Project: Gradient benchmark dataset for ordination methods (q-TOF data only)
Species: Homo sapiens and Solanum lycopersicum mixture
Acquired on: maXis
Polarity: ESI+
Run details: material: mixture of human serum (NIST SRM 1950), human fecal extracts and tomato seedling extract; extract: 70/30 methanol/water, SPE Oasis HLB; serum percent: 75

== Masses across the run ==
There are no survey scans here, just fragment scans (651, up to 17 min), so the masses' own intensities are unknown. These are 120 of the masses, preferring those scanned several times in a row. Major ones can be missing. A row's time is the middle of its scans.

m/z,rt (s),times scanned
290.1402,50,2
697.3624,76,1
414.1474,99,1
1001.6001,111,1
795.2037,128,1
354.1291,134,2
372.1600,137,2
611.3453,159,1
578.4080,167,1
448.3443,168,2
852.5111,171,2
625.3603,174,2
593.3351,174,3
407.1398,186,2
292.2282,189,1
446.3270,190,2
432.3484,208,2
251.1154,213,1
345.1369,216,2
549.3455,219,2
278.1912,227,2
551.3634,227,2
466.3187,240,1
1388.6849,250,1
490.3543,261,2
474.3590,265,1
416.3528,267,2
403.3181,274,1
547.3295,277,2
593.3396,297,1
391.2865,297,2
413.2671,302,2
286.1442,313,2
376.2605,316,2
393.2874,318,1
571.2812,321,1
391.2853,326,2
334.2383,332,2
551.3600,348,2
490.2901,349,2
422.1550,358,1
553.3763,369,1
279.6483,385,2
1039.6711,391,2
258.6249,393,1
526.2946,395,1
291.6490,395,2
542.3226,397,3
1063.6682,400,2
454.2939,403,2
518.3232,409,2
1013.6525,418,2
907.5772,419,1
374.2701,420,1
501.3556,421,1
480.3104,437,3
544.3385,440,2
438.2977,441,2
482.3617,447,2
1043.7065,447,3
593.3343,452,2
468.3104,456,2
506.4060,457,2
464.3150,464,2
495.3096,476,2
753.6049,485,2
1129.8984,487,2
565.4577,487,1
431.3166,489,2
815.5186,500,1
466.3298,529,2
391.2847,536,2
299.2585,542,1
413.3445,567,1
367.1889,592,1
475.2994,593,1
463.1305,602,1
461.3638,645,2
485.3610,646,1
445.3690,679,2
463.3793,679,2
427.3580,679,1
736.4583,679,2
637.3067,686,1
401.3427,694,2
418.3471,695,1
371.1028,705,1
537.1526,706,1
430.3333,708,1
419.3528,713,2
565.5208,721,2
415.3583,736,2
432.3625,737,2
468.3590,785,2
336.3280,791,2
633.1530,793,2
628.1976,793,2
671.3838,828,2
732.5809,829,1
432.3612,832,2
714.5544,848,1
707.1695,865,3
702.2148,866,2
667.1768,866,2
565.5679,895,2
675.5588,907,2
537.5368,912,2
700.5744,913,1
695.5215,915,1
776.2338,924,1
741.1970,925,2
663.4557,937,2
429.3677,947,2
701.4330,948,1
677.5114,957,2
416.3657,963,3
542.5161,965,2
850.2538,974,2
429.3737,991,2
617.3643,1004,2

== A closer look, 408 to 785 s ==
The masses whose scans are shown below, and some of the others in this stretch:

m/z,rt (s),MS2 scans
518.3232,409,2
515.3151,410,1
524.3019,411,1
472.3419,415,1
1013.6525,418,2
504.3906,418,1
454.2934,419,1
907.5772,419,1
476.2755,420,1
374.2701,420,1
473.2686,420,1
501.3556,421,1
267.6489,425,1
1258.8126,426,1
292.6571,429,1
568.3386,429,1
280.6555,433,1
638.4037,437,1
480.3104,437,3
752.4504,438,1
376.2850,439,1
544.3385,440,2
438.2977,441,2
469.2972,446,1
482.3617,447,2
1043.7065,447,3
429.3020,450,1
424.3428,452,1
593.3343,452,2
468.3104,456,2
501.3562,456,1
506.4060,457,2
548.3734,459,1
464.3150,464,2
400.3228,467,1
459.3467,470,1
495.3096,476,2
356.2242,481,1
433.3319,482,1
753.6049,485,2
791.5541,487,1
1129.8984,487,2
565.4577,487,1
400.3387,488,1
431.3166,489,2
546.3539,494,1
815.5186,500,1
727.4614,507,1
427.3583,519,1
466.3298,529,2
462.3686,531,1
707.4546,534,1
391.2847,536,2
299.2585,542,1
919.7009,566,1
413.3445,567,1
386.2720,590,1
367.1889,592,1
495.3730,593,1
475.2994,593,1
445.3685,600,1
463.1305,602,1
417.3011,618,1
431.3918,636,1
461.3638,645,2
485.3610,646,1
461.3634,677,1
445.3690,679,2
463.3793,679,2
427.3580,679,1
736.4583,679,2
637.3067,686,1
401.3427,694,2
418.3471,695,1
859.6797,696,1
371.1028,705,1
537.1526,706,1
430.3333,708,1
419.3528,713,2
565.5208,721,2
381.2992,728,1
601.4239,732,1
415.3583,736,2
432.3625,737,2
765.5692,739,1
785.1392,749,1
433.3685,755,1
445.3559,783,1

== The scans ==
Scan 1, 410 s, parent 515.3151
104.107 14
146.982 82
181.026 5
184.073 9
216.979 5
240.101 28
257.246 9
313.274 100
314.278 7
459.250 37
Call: Neutral losses: C4H8 to 459.250. Fragments with one fitting formula: 104.107 C5H14NO+. No confident formula. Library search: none.

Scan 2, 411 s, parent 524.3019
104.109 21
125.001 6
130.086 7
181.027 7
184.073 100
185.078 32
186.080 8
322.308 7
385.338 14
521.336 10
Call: Tentatively the lipid PC 16:1;O (C24H46NO9P, [M+H]+). Confidence 0.71.
Annotated peaks: 125.001 C2H6O4P+; 130.086 C6H12NO2+; 181.027 C5H10O5P+; 184.073 C5H15NO4P+; 322.308 C21H40NO+

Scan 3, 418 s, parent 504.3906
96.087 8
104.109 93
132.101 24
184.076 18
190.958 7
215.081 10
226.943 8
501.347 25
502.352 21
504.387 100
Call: Ion formula probably C27H54NO7+.

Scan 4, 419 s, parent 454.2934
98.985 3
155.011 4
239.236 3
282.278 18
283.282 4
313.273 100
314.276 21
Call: [M+H]+ of LPE 16:0, C21H44NO7P (rule-based lipid annotation).
Annotated peaks: 155.011 C3H8O5P+; 282.278 C18H36NO+ (loss of C3H9O6P); 313.273 C19H37O3+ (loss of C2H8NO4P)

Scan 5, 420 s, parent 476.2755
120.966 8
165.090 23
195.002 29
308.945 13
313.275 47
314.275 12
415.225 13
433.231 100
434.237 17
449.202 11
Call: Comes out with scan 4, and the two masses fit one molecule, C21H44NO7P, as [M+H]+ there and [M+Na]+ here. [M+Na]+ of C21H44NO7P. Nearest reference: LPE 16:0; the fit is partial. The spectrum gives chain length, not branching or attachment site.
Annotated peaks: 195.002 C3H9NaO6P+; 313.275 C19H37O3+ (loss of C2H7NNaO4P); 415.225 C19H37NaO6P+ (loss of C2H7NO); 433.231 C19H39NaO7P+ (loss of C2H5N)

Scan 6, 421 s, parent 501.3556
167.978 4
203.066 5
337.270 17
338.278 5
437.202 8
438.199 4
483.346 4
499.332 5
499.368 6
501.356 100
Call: Ion formula probably C29H50NaO5+. Another ion of the same compound would help confirm this.

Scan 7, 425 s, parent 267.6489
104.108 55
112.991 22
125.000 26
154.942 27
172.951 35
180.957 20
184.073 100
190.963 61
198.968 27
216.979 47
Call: Reads as inorganic or metal-containing ion. A better scan would help confirm this. Confidence 0.75.

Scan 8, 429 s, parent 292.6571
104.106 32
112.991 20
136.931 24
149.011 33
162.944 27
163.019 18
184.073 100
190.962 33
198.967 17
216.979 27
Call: No confident formula. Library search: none.

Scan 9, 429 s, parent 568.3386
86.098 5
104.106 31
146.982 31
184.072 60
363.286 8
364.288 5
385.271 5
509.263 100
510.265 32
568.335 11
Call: Likely formula C28H52NO7P ([M+Na]+, ion C28H52NNaO7P+). Confidence 0.75.
Annotated peaks: 86.098 C5H12N+; 104.106 C5H14NO+; 146.982 C2H5NaO4P+; 363.286 C21H40NaO3+; 509.263 C25H43NaO7P+ (loss of C3H9N); 568.335 precursor

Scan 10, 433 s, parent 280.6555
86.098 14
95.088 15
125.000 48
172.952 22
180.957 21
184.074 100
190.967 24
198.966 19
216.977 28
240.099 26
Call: No confident formula. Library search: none.

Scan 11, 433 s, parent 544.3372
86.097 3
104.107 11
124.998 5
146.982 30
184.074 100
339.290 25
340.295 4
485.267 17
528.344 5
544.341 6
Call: Composition C26H52NNaO7P+; not identified further. Confidence 0.95. Class: Glycerophospholipids.
Annotated peaks: 104.107 C5H14NO+; 146.982 C2H5NaO4P+; 485.267 C23H43NaO7P+ (loss of C3H9N); 544.341 precursor

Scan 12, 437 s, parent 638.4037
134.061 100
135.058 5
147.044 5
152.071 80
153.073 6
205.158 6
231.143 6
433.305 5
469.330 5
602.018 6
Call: [M+H]+ of C38H55NO7; a weak lead is CNc1ccccc1C(=O)OC1CC2(C)C(O)CC3(C)C(C(=O)CC4C5(C)CCC(O)C(C)(CO)C5CCC43C)C2CC1(C)C=O or something close to it. Confidence 0.52. Class: Prenol lipids.
Structure candidates for C38H55NO7 [M+H]+, most likely first: CNc1ccccc1C(=O)OC1CC2(C)C(O)CC3(C)C(C(=O)CC4C5(C)CCC(O)C(C)(CO)C5CCC43C)C2CC1(C)C=O, p=0.25; CNc1ccccc1C(=O)OC1CC2(C)C(O)CC3(C)C4(C)CCC5C(C)(CO)C(O)CCC5(C)C4CC4OC43C2CC1(C)C=O, p=0.18; none of these, p=0.57
Annotated peaks: 134.061 C8H8NO+; 147.044 C9H7O2+; 152.071 C8H10NO2+; 205.158 C14H21O+; 469.330 C30H45O4+ (loss of C8H11NO3)

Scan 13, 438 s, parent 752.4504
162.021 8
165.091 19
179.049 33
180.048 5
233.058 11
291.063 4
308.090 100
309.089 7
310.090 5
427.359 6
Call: Likely formula C39H65N3O9S ([M+H]+, ion C39H66N3O9S+). Confidence 0.80.
Annotated peaks: 162.021 C5H8NO3S+; 165.091 C10H13O2+; 180.048 C9H10NOS+

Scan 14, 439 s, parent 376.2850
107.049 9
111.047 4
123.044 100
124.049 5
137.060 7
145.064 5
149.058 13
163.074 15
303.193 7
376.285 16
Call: Composition C23H38NO3+; not identified further. Confidence 0.97. Class: Phenols. A better scan would help confirm this.
Annotated peaks: 107.049 C7H7O+; 123.044 C7H7O2+; 137.060 C8H9O2+; 145.064 C10H9O+; 163.074 C10H11O2+; 303.193 C19H27O3+ (loss of C4H11N); 376.285 precursor

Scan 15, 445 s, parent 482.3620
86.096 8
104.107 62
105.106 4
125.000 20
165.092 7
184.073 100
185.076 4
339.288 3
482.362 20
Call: [M+H]+ of LPC O-16:0, C24H52NO6P; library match, given at the level the spectrum supports. The spectrum gives chain length, not branching or attachment site. Class: ether lysophosphatidylcholine.
Annotated peaks: 86.096 C5H12N+; 104.107 C5H14NO+; 125.000 C2H6O4P+; 184.073 C5H15NO4P+; 482.362 precursor

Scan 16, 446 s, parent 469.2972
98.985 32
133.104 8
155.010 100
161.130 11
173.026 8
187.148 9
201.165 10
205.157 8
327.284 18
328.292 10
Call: Tentatively the lipid LPG O-16:1 (C22H45O8P, [M+H]+). A better scan would help confirm this. Confidence 0.56.
Annotated peaks: 98.985 H4O4P+; 155.010 C3H8O5P+; 187.148 C14H19+; 201.165 C15H21+; 205.157 C14H21O+

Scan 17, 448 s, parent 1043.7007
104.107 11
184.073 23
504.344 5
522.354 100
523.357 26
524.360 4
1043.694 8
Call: Composition C52H105N2O14P2+; not identified further. Much of the strong signal is not assigned to this ion.

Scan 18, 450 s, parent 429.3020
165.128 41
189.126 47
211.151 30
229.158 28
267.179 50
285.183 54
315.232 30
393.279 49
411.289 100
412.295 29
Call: Likely formula C27H40O4 ([M+H]+, ion C27H41O4+). Confidence 0.88.
Annotated peaks: 165.128 C11H17O+; 229.158 C16H21O+; 315.232 C21H31O2+ (loss of C6H10O2); 393.279 C27H37O2+ (loss of 2 H2O); 411.289 C27H39O3+ (loss of H2O)

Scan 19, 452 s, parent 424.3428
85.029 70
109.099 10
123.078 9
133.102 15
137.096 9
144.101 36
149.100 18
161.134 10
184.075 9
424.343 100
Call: Composition C25H46NO4+; not identified further. Confidence 0.92.
Annotated peaks: 85.029 C4H5O2+; 133.102 C10H13+; 137.096 C9H13O+; 144.101 C7H14NO2+; 161.134 C12H17+; 424.343 precursor

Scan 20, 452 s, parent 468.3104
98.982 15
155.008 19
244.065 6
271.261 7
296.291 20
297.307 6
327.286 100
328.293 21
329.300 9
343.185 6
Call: Composition C22H47NO7P+; not identified further.

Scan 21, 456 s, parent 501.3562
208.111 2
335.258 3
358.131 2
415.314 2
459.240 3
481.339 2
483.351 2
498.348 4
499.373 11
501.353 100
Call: Composition C29H50NaO5+; not identified further. Another ion of the same compound would help confirm this.

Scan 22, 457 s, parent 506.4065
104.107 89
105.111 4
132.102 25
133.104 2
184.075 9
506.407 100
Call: Fragments with one fitting formula: 104.107 C5H14NO+. Candidate ion formulas, none certain: C27H56NO7+ 0.68. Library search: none.

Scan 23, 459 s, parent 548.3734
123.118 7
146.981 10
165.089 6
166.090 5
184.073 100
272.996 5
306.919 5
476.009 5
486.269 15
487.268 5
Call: Ion formula probably C28H55NO7P+. Confidence 0.78. Class: Glycerophospholipids.
Annotated peaks: 184.073 C5H15NO4P+

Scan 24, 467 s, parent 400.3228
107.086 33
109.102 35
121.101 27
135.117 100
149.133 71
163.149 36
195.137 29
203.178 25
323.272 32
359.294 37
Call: Composition C26H42NO2+; not identified further. Confidence 0.97. Class: Steroids and steroid derivatives.
Annotated peaks: 107.086 C8H11+; 109.102 C8H13+; 121.101 C9H13+; 135.117 C10H15+; 149.133 C11H17+; 163.149 C12H19+; 195.137 C12H19O2+; 203.178 C15H23+ (loss of C11H19NO2); 323.272 C24H35+ (loss of C2H7NO2); 359.294 C24H39O2+ (loss of C2H3N)

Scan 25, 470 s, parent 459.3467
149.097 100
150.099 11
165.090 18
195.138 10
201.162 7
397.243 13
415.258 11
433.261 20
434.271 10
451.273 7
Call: Ion formula probably C29H47O4+. Confidence 0.52.
Annotated peaks: 149.097 C10H13O+; 165.090 C10H13O2+; 195.138 C12H19O2+; 201.162 C15H21+

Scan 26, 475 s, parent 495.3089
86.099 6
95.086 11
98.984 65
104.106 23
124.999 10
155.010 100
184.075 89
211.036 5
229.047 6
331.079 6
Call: Fragments with one fitting formula: 104.106 C5H14NO+, 95.086 C7H11+. No confident formula. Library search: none.

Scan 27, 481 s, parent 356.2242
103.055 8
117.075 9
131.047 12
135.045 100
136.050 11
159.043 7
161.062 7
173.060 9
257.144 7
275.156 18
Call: Composition C22H30NO3+; not identified further. Confidence 0.96. Class: Benzodioxoles. A better scan would help confirm this.
Annotated peaks: 103.055 C8H7+; 135.045 C8H7O2+; 173.060 C11H9O2+ (loss of C11H21NO)

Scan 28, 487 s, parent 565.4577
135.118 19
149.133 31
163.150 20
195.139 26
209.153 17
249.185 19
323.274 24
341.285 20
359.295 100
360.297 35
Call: Fragments with one fitting formula: 163.150 C12H19+, 149.133 C11H17+, 135.118 C10H15+. No confident formula. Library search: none.

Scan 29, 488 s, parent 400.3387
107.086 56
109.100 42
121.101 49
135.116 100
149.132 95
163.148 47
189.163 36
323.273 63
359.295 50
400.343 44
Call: Fragments with one fitting formula: 121.101 C9H13+, 107.086 C8H11+. No confident formula. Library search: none.

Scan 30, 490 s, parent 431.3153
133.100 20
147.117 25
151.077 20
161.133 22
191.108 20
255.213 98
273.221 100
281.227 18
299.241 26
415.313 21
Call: [M+H]+ of C27H42O4; a weak lead is Hecogenin, CC1CCC2(OC1)OC1CC3C4CCC5CC(O)CCC5(C)C4CC(=O)C3(C)C1C2C or something close to it. Confidence 0.63.
Structure candidates for C27H42O4 [M+H]+, most likely first: Hecogenin, CC1CCC2(OC1)OC1CC3C4CCC5CC(O)CCC5(C)C4CC(=O)C3(C)C1C2C, p=0.12; CC1CCC2(OC1)OC1CC3C4CCC5CCCCC5(C)C4CC(=O)C3(C)C1C2CO, p=0.11; CC1CCC2(OC1)OC1CC3C4CCC5CC(=O)CCC5(C)C4CCC3(C)C1C2(C)O (in silico), p=0.03; none of these, p=0.74
Annotated peaks: 133.100 C10H13+; 147.117 C11H15+; 151.077 C9H11O2+; 161.133 C12H17+; 191.108 C12H15O2+; 255.213 C19H27+ (loss of C8H16O4); 273.221 C19H29O+ (loss of C8H14O3); 281.227 C21H29+ (loss of C6H14O4)

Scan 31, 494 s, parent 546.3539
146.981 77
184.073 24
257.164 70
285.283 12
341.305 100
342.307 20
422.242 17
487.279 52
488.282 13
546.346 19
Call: Tentatively the lipid LPC 20:3 (C28H52NO7P, [M+H]+). Confidence 0.58.
Annotated peaks: 184.073 C5H15NO4P+; 341.305 C21H41O3+; 487.279 C25H44O7P+ (loss of C3H9N)

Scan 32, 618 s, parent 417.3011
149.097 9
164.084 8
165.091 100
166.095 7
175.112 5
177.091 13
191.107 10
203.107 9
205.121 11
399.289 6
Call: Likely formula C26H40O4 ([M+H]+, ion C26H41O4+). Confidence 0.77.
Annotated peaks: 149.097 C10H13O+; 165.091 C10H13O2+; 175.112 C12H15O+; 177.091 C11H13O2+; 191.107 C12H15O2+; 203.107 C13H15O2+; 399.289 C26H39O3+ (loss of H2O)

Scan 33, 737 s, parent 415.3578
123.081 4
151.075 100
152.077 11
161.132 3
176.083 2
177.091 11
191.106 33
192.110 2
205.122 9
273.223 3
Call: Ion formula probably C28H47O2+. Confidence 0.87.
Annotated peaks: 123.081 C8H11O+; 151.075 C9H11O2+; 177.091 C11H13O2+; 191.106 C12H15O2+; 205.122 C13H17O2+

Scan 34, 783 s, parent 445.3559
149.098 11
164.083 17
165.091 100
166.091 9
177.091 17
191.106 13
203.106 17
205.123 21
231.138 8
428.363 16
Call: Fragments with one fitting formula: 149.098 C10H13O+. No confident formula. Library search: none.

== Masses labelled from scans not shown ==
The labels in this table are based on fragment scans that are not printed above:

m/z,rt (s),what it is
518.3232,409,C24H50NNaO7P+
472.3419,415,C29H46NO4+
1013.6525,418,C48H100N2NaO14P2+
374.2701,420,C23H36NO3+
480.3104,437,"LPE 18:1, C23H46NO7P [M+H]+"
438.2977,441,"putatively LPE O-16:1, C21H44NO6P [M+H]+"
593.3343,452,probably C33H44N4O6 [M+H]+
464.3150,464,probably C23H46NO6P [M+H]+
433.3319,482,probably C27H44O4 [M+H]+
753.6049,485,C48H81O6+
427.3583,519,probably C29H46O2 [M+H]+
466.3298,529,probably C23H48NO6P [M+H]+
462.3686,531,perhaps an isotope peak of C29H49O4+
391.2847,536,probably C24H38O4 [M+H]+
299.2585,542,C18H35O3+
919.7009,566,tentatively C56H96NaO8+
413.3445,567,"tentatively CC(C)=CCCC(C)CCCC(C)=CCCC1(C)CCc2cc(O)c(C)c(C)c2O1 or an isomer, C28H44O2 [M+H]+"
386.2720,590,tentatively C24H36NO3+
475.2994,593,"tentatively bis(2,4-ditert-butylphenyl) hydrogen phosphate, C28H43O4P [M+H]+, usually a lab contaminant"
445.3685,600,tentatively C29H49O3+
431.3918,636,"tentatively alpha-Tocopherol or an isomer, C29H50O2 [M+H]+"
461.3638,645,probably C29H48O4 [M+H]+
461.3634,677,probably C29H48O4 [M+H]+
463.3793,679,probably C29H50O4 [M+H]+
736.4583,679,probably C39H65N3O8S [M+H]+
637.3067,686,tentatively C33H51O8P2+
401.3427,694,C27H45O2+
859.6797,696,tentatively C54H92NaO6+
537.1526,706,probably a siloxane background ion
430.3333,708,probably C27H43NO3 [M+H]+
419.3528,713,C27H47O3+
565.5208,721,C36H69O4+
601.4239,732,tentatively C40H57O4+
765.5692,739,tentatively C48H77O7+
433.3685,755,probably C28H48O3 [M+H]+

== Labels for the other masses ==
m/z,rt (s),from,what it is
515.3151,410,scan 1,not assigned
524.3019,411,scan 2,"tentatively PC 16:1;O, C24H46NO9P [M+H]+"
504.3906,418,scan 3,tentatively C27H54NO7+
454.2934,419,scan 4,"LPE 16:0, C21H44NO7P [M+H]+"
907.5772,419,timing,probably [2M+H]+ of the molecule that gives 454.2934 (LPE 16:0)
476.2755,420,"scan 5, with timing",probably [M+Na]+ of the molecule that gives 454.2934 (LPE 16:0)
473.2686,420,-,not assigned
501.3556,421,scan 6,tentatively C29H50NaO5+
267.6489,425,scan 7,probably an inorganic or metal-containing ion
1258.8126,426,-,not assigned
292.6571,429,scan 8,not assigned
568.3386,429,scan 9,probably C28H52NO7P [M+Na]+
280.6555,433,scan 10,not assigned
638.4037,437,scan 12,"tentatively CNc1ccccc1C(=O)OC1CC2(C)C(O)CC3(C)C(C(=O)CC4C5(C)CCC(O)C(C)(CO)C5CCC43C)C2CC1(C)C=O or an isomer, C38H55NO7 [M+H]+"
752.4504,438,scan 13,probably C39H65N3O9S [M+H]+
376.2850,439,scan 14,probably C23H38NO3+
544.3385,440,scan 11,C26H52NNaO7P+
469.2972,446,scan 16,"tentatively LPG O-16:1, C22H45O8P [M+H]+"
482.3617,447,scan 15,"putatively LPC O-16:0, C24H52NO6P [M+H]+"
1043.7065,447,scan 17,probably C52H105N2O14P2+ (the spectrum may be mixed)
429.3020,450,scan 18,probably C27H40O4 [M+H]+
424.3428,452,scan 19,C25H46NO4+
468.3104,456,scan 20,probably C22H47NO7P+
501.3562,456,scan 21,probably C29H50NaO5+
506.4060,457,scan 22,not assigned
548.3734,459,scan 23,tentatively C28H55NO7P+
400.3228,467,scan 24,C26H42NO2+
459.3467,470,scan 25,tentatively C29H47O4+
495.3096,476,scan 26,not assigned
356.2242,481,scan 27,probably C22H30NO3+
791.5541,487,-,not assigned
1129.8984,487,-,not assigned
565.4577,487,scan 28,not assigned
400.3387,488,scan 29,not assigned
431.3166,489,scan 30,"tentatively Hecogenin or an isomer, C27H42O4 [M+H]+"
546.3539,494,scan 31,"tentatively LPC 20:3, C28H52NO7P [M+H]+"
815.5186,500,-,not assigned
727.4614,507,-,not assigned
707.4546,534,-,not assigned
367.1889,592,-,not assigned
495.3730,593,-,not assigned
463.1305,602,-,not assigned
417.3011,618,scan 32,probably C26H40O4 [M+H]+
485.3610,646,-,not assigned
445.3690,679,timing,probably [M+H-H2O]+ of the molecule that gives 463.3793 (C29H50O4)
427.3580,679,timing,probably [M+H-2H2O]+ of the molecule that gives 463.3793 (C29H50O4)
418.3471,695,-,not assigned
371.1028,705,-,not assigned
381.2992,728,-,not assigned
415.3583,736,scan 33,tentatively C28H47O2+
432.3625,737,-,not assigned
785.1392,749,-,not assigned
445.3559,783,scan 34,not assigned

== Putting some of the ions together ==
- At 419 s, 3 masses probably come from one molecule, LPE 16:0 (C21H44NO7P): 454.2934 [M+H]+, 476.2755 [M+Na]+ and 907.5772 [2M+H]+.
- At 679 s, 3 masses probably come from one molecule, C29H50O4: 463.3793 [M+H]+, 445.3690 [M+H-H2O]+ and 427.3580 [M+H-2H2O]+.